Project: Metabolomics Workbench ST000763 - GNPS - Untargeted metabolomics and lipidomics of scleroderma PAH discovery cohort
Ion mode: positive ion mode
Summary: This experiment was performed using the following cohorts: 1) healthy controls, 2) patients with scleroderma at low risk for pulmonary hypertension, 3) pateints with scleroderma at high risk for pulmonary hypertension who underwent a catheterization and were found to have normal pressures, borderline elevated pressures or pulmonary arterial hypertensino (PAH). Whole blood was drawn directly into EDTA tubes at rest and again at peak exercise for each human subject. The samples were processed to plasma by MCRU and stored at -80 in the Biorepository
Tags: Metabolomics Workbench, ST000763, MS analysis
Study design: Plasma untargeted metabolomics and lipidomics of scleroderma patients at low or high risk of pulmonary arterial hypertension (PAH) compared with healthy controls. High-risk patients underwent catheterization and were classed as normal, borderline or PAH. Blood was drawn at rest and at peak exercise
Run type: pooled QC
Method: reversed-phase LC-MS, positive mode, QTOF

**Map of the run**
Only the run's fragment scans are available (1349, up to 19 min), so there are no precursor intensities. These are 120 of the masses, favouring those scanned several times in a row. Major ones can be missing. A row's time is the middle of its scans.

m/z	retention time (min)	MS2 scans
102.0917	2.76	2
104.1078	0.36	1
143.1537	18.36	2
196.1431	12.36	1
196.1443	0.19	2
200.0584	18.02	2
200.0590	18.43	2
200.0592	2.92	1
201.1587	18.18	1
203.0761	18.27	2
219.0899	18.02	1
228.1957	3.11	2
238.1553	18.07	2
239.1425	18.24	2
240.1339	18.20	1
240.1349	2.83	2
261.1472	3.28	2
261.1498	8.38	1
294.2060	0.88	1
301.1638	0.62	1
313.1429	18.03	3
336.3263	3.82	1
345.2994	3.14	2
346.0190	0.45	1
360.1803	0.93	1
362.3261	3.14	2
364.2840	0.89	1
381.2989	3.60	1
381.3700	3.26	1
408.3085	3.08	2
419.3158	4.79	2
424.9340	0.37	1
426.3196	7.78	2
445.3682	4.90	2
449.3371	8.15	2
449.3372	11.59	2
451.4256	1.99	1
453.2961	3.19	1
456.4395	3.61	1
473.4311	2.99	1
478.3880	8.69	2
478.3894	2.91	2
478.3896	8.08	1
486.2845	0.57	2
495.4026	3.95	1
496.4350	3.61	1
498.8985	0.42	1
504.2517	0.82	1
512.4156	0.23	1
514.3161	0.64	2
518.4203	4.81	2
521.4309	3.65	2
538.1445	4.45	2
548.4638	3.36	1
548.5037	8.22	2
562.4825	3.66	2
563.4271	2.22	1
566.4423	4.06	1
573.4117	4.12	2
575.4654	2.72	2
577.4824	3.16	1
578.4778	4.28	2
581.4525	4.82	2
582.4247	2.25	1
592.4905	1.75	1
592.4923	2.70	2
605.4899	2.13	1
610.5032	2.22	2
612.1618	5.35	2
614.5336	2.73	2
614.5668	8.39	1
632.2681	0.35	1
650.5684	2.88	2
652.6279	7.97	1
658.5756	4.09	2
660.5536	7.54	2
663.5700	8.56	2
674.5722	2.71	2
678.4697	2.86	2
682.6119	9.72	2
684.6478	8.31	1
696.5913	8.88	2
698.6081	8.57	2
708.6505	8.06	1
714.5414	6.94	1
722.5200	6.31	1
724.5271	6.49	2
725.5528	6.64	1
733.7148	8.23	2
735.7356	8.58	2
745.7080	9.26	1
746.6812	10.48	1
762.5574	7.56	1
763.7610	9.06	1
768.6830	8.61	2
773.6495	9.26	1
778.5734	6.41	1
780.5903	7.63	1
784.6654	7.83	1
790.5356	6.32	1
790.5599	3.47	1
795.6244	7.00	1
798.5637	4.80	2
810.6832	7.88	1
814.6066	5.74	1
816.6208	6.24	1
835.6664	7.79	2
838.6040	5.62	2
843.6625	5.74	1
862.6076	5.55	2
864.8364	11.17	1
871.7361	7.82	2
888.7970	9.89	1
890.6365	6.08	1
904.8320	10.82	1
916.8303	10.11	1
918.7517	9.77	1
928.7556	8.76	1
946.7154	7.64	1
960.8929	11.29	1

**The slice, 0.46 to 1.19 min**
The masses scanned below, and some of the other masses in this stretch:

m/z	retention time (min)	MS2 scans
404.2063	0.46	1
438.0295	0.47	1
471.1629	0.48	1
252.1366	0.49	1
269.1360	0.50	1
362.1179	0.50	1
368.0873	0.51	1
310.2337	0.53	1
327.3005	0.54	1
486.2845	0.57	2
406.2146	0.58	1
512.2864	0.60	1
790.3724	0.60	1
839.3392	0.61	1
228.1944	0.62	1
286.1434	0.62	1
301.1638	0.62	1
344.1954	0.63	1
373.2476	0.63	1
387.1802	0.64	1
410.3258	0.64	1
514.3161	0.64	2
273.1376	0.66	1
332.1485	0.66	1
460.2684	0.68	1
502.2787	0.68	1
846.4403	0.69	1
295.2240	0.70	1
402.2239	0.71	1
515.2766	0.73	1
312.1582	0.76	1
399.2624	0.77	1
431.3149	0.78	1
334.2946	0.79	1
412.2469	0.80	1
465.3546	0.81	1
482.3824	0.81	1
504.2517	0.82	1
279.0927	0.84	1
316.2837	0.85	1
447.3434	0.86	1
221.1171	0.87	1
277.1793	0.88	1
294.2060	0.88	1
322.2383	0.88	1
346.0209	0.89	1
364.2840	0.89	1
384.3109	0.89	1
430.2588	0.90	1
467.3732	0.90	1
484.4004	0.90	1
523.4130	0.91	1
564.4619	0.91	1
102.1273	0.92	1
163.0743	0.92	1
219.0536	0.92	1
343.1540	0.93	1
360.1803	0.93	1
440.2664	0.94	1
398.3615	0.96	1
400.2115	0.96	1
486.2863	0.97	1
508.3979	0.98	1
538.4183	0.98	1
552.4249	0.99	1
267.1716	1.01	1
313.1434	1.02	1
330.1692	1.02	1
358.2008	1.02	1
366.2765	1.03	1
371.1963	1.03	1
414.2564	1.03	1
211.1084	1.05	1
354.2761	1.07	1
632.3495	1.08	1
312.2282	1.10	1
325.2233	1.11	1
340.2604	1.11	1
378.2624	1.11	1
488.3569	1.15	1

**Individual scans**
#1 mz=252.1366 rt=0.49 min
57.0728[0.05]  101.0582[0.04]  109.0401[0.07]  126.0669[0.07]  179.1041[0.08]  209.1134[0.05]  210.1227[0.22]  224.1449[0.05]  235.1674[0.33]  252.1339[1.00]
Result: Small ions: 109.0401 C5H5N2O+.

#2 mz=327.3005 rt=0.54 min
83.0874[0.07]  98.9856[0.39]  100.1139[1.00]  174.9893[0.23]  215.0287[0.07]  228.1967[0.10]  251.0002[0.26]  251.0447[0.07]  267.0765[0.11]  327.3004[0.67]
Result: Tentative composition C19H39N2O2+. This spectrum alone may not be enough to confirm it.

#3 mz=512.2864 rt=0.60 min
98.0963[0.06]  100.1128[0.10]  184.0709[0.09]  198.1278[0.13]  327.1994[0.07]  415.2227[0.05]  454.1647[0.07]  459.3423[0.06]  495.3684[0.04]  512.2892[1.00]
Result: Small ions: 100.1128 C6H14N+, 98.0963 C6H12N+.

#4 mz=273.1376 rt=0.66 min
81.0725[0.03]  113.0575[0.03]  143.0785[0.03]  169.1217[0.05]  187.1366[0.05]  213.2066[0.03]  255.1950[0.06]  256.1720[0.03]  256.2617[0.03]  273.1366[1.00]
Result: No annotation.

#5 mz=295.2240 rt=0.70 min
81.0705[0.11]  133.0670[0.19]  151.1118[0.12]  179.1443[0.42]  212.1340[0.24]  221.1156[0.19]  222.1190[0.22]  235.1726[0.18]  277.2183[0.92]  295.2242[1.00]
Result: Small ions: 81.0705 C6H9+.

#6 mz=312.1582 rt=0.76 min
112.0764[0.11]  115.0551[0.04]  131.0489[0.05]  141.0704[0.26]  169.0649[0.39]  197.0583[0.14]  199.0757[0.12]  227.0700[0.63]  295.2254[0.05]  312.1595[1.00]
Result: Ion formula C19H22NO3+; adduct and structure open.
Annotated peaks: 112.0764 C6H10NO+; 115.0551 C9H7+; 131.0489 C9H7O+; 141.0704 C11H9+; 169.0649 C12H9O+; 199.0757 C13H11O2+; 227.0700 C14H11O3+; 312.1595 precursor

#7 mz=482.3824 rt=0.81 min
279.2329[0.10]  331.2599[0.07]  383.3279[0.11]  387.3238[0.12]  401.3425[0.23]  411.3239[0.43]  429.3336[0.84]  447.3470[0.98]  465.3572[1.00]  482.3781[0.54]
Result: Losses from the precursor: NH3 to 465.3572, H2O + NH3 to 447.3470.

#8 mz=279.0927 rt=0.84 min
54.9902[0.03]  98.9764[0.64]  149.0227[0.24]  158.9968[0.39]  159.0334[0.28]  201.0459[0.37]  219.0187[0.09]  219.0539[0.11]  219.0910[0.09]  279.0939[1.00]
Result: Ion formula C18H16OP+; adduct and structure open. Some main peaks are unassigned, so the spectrum may be mixed.

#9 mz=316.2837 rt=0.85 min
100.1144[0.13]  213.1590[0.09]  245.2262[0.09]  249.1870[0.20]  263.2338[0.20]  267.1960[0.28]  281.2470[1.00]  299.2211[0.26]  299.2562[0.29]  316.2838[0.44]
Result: Ion formula C18H38NO3+; adduct and structure open. A better scan would help confirm this.

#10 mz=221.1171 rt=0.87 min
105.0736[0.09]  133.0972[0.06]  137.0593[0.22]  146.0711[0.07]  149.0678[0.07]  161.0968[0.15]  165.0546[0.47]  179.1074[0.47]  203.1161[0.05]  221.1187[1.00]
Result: Ion formula C13H17O3+; adduct and structure open. A better scan would help confirm this.
Annotated peaks: 137.0593 C8H9O2+; 161.0968 C11H13O+; 165.0546 C9H9O3+; 179.1074 C11H15O2+; 221.1187 precursor

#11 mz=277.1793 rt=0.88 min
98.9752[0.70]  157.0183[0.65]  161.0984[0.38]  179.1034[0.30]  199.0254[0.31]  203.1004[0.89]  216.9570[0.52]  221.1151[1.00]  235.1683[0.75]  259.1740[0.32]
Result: Losses from the precursor: C2H2O to 235.1683.

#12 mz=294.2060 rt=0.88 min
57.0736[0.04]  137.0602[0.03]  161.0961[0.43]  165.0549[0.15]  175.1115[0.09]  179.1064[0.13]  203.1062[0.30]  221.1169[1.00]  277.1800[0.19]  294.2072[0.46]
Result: Ion formula C17H28NO3+; adduct and structure open. Class: Benzene and substituted derivatives.
Annotated peaks: 161.0961 C11H13O+; 165.0549 C9H9O3+; 175.1115 C12H15O+; 179.1064 C11H15O2+; 221.1169 C13H17O3+; 277.1800 C17H25O3+; 294.2072 precursor

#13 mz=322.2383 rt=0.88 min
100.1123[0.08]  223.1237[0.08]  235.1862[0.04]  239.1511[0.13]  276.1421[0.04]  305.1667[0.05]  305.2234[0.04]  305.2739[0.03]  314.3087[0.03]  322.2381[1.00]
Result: Tentative composition C19H32NO3+. A better scan would help confirm this.

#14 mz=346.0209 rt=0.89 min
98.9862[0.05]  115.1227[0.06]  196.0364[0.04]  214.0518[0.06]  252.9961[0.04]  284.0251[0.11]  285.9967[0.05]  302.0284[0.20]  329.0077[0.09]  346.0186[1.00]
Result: Reads as metal adduct ion.

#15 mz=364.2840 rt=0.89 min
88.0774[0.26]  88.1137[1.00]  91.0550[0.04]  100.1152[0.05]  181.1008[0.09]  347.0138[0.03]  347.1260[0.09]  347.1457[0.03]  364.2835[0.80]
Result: Tentative composition C22H38NO3+. Another ion of the same compound would help confirm this. Some main peaks are unassigned, so the spectrum may be mixed.

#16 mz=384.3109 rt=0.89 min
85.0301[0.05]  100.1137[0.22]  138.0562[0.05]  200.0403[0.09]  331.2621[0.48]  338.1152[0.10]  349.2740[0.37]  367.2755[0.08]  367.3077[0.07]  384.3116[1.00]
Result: Tentative composition C22H42NO4+.
Annotated peaks: 138.0562 C7H8NO2+; 331.2621 C22H35O2+; 349.2740 C22H37O3+; 384.3116 precursor

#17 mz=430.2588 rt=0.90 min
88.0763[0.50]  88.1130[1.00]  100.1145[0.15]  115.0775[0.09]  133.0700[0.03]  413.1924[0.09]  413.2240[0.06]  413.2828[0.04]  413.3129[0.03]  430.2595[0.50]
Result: Tentative formulas, best first: C25H36NO5+, score 0.61. Under C25H36NO5+: assigned product ions: 88.1130 C5H14N+, 88.0763 C4H10NO+.

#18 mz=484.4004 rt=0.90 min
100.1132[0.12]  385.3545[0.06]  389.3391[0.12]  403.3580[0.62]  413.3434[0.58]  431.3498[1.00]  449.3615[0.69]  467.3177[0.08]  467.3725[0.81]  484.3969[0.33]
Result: Tentative composition C28H54NO5+.
Annotated peaks: 403.3580 C27H47O2+; 413.3434 C28H45O2+; 449.3615 C28H49O4+; 467.3725 C28H51O5+; 484.3969 precursor

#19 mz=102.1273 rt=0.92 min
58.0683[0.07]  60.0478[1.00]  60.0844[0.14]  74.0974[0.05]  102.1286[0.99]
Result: Tentative composition C6H16N+.

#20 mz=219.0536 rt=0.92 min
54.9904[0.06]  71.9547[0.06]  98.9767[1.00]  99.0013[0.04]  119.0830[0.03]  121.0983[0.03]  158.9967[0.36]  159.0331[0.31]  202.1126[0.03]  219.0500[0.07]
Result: Reads as metal adduct ion.

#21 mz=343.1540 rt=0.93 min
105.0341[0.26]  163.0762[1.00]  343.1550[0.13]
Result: [M+H]+ of C20H22O5; best candidate, uncertain: Di(propylene glycol) dibenzoate, CC(COCC(C)OC(=O)c1ccccc1)OC(=O)c1ccccc1. Class: Benzene and substituted derivatives.
Annotated peaks: 105.0341 C7H5O+; 163.0762 C10H11O2+; 343.1550 precursor
Possible structures for C20H22O5 [M+H]+ (probability): Di(propylene glycol) dibenzoate, CC(COCC(C)OC(=O)c1ccccc1)OC(=O)c1ccccc1, p=0.69; 2-(2-benzoyloxypropoxy)propyl benzoate, CC(COC(=O)c1ccccc1)OCC(C)OC(=O)c1ccccc1, p=0.09; 3-(3-benzoyloxypropoxy)propyl benzoate, O=C(OCCCOCCCOC(=O)c1ccccc1)c1ccccc1, p=0.08; 2-(1-benzoyloxypropan-2-yloxy)propyl benzoate, CC(COC(=O)c1ccccc1)OC(C)COC(=O)c1ccccc1, p=0.08; none of these, p=0.06

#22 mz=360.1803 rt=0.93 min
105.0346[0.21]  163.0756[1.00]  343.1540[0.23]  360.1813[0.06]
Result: Appears at about the same time as scan 21, and the two masses fit one molecule, C20H22O5, as [M+H]+ there and [M+NH4]+ here. [M+NH4]+ of C20H22O5; a weak lead is Di(propylene glycol) dibenzoate, CC(COCC(C)OC(=O)c1ccccc1)OC(=O)c1ccccc1 or something close to it.
Annotated peaks: 105.0346 C7H5O+; 163.0756 C10H11O2+; 343.1540 C20H23O5+; 360.1813 precursor
Possible structures for C20H22O5 [M+NH4]+ (probability): Di(propylene glycol) dibenzoate, CC(COCC(C)OC(=O)c1ccccc1)OC(=O)c1ccccc1, p=0.40; 3-(3-benzoyloxypropoxy)propyl benzoate, O=C(OCCCOCCCOC(=O)c1ccccc1)c1ccccc1, p=0.08; 2-(2-benzoyloxypropoxy)propyl benzoate, CC(COC(=O)c1ccccc1)OCC(C)OC(=O)c1ccccc1, p=0.04; 2-(1-benzoyloxypropan-2-yloxy)propyl benzoate, CC(COC(=O)c1ccccc1)OC(C)COC(=O)c1ccccc1, p=0.03; none of these, p=0.45

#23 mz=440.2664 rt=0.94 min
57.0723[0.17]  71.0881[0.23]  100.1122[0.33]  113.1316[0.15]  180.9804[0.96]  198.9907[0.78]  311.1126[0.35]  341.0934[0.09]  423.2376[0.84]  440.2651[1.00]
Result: Small ions: 100.1122 C6H14N+.

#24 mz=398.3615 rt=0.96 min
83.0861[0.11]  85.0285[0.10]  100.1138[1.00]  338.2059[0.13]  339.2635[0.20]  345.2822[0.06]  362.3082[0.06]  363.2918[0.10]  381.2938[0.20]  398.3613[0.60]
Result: Ion formula C24H48NO3+; adduct and structure open.

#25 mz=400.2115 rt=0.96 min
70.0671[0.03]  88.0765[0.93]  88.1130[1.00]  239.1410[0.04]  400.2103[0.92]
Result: Tentative composition C23H30NO5+. A better scan would help confirm this.

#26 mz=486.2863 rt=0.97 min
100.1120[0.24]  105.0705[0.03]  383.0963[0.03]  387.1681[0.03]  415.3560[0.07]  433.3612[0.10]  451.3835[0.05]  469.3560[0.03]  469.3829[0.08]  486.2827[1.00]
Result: Small ions: 105.0705 C8H9+, 100.1120 C6H14N+.

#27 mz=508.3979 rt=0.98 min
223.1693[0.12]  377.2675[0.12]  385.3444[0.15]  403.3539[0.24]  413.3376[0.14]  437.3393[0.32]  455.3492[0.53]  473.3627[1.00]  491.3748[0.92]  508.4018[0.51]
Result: Ion C30H54NO5+, likely [M+NH4]+ of C30H50O5; structure open. A better scan would help confirm this.
Annotated peaks: 223.1693 C14H23O2+; 377.2675 C23H37O4+; 473.3627 C30H49O4+; 491.3748 C30H51O5+; 508.4018 precursor

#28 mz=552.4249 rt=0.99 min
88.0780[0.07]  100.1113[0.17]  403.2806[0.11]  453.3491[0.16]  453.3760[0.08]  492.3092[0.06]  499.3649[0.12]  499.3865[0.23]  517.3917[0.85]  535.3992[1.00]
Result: Tentative composition C32H58NO6+.
Annotated peaks: 453.3760 C31H49O2+; 517.3917 C32H53O5+; 535.3992 C32H55O6+

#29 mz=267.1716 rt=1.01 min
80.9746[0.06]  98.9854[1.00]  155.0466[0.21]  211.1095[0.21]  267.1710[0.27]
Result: Best structure, with high confidence: Tributyl phosphate, CCCCOP(=O)(OCCCC)OCCCC (C12H27O4P, [M+H]+).

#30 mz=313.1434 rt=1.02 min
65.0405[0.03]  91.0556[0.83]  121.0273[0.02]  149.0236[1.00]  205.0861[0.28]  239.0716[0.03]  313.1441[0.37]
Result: [M+H]+ of C19H20O4; probably Benzyl butyl phthalate, CCCCOC(=O)c1ccccc1C(=O)OCc1ccccc1 or a near isomer. Class: Benzene and substituted derivatives.
Annotated peaks: 149.0236 C8H5O3+; 205.0861 C12H13O3+; 313.1441 precursor
Possible structures for C19H20O4 [M+H]+ (probability): Benzyl butyl phthalate, CCCCOC(=O)c1ccccc1C(=O)OCc1ccccc1, p=0.45; none of these, p=0.55

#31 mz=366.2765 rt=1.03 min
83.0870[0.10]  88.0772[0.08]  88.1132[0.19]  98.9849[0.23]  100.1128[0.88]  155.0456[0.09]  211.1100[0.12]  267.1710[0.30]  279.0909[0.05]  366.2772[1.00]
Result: Tentative composition C18H41NO4P+.
Annotated peaks: 88.1132 C5H14N+; 98.9849 H4O4P+; 100.1128 C6H14N+; 211.1100 C8H20O4P+; 267.1710 C12H28O4P+; 366.2772 precursor

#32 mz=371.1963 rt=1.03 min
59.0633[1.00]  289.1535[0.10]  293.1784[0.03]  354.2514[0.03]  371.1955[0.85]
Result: Tentative composition C21H27N2O4+. A better scan would help confirm this. Some main peaks are unassigned, so the spectrum may be mixed.

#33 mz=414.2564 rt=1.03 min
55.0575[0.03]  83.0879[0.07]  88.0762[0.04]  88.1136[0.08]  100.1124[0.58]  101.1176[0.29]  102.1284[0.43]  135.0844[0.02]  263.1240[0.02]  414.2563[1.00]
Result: Small ions: 102.1284 C6H16N+, 100.1124 C6H14N+, 88.0762 C4H10NO+.

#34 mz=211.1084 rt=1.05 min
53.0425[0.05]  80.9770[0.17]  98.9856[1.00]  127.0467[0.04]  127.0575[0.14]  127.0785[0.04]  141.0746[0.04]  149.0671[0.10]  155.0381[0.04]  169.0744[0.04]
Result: Ion formula C8H20O4P+; adduct and structure open. A better scan would help confirm this.

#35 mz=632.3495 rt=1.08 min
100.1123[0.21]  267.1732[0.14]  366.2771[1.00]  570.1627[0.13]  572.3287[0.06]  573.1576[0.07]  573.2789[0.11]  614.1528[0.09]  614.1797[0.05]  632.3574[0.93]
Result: Losses from the precursor: C3H9N to 573.2789. Small ions: 100.1123 C6H14N+.

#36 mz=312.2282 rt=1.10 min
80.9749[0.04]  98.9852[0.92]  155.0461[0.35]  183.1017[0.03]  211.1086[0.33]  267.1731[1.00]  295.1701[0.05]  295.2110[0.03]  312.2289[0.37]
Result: Ion C14H35NO4P+, likely [M+NH4]+ of C14H31O4P; structure open. Class: Organic phosphoric acids and derivatives.
Annotated peaks: 98.9852 H4O4P+; 155.0461 C4H12O4P+; 211.1086 C8H20O4P+; 267.1731 C12H28O4P+; 312.2289 precursor
Possible structures for C14H31O4P [M+NH4]+ (probability): dibutyl hexyl phosphate, CCCCCCOP(=O)(OCCCC)OCCCC, p=0.11; butyl ethyl octyl phosphate, CCCCCCCCOP(=O)(OCC)OCCCC, p=0.04; none of these, p=0.85

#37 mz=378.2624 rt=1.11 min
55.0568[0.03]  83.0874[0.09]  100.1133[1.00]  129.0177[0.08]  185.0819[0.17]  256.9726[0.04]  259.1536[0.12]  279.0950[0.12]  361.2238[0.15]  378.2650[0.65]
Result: Tentative composition C22H36NO4+. A better scan would help confirm this.

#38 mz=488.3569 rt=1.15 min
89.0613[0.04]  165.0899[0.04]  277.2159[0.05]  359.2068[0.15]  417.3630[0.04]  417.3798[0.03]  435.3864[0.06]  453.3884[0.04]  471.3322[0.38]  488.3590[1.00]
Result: Likely CC(C)(C)CC(C)(C)c1ccc(OCCOCCOCCOCCOCCOCCO)cc1 (C26H46O7, [M+NH4]+). Class: Benzene and substituted derivatives. A better scan would help confirm this.
Annotated peaks: 359.2068 C18H31O7+ (piece *c1ccc(OCCOCCOCCOCCOCCOCCO)cc1); 471.3322 C26H47O7+; 488.3590 precursor
Possible structures for C26H46O7 [M+NH4]+ (probability): CC(C)(C)CC(C)(C)c1ccc(OCCOCCOCCOCCOCCOCCO)cc1, p=0.71; none of these, p=0.29

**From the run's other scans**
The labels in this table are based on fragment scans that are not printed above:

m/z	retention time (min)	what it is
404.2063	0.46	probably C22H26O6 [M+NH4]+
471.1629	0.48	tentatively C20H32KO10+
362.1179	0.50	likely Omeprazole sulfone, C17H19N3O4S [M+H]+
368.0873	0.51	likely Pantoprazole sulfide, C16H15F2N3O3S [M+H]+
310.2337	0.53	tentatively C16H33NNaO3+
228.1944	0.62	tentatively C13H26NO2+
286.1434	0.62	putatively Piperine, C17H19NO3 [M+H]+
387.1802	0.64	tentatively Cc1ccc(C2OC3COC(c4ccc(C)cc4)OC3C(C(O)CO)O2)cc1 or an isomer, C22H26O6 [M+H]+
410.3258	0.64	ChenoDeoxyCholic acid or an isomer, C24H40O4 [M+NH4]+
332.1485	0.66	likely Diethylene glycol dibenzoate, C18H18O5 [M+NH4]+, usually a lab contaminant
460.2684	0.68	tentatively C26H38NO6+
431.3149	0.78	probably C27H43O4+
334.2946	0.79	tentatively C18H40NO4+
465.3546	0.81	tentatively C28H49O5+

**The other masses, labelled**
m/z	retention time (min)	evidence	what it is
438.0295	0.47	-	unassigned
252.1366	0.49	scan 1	unassigned
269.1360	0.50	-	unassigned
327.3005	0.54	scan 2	tentatively C19H39N2O2+
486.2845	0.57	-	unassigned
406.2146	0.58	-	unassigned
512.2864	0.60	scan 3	unassigned
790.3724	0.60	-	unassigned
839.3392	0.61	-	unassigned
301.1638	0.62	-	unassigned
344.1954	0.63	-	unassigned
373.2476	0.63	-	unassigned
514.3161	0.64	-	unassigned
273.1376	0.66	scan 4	unassigned
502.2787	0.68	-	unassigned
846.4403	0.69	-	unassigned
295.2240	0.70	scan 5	unassigned
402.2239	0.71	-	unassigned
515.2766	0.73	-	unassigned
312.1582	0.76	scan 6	C19H22NO3+
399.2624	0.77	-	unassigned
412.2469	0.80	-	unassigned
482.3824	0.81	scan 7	unassigned
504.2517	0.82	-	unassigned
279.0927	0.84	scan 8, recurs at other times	probably C18H16OP+ (the spectrum may be mixed) (perhaps background, or a peak's tail)
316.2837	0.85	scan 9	probably C18H38NO3+
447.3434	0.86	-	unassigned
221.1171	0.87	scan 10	probably C13H17O3+
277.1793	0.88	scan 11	unassigned
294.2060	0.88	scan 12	C17H28NO3+
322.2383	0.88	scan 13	tentatively C19H32NO3+
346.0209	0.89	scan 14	probably a metal adduct ion
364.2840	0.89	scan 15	tentatively C22H38NO3+ (the spectrum may be mixed)
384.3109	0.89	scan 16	tentatively C22H42NO4+
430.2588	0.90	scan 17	unassigned
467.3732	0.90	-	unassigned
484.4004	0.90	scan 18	tentatively C28H54NO5+
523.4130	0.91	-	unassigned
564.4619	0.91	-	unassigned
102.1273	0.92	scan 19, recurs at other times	tentatively C6H16N+ (perhaps background, or a peak's tail)
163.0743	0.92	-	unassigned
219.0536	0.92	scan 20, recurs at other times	probably a metal adduct ion (perhaps background, or a peak's tail)
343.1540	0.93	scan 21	tentatively Di(propylene glycol) dibenzoate, C20H22O5 [M+H]+, usually a lab contaminant
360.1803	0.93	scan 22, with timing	probably [M+NH4]+ of the molecule that gives 343.1540 (tentatively Di(propylene glycol) dibenzoate), usually a lab contaminant
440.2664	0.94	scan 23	unassigned
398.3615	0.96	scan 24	probably C24H48NO3+
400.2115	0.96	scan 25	tentatively C23H30NO5+
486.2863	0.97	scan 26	unassigned
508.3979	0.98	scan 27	probably C30H50O5 [M+NH4]+
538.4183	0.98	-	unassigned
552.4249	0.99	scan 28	tentatively C32H58NO6+
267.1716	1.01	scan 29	likely Tributyl phosphate, C12H27O4P [M+H]+, usually a lab contaminant
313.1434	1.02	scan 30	likely Benzyl butyl phthalate or an isomer, C19H20O4 [M+H]+, usually a lab contaminant
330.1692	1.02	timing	probably [M+NH4]+ of the molecule that gives 313.1434 (likely Benzyl butyl phthalate or an isomer), usually a lab contaminant
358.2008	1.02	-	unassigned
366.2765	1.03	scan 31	tentatively C18H41NO4P+
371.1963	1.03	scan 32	tentatively C21H27N2O4+ (the spectrum may be mixed)
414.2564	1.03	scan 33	unassigned
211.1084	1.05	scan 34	probably C8H20O4P+
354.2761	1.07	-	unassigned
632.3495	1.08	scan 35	unassigned
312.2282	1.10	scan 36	probably C14H31O4P [M+NH4]+
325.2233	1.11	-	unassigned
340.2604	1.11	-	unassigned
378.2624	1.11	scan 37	tentatively C22H36NO4+
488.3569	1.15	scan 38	likely CC(C)(C)CC(C)(C)c1ccc(OCCOCCOCCOCCOCCOCCO)cc1, C26H46O7 [M+NH4]+, usually a lab contaminant

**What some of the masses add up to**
- At 0.93 min, 2 masses probably come from one molecule, tentatively Di(propylene glycol) dibenzoate (C20H22O5), usually a lab contaminant: 343.1540 [M+H]+ and 360.1803 [M+NH4]+.
- At 1.02 min, 2 masses probably come from one molecule, likely Benzyl butyl phthalate or an isomer (C19H20O4), usually a lab contaminant: 313.1434 [M+H]+ and 330.1692 [M+NH4]+.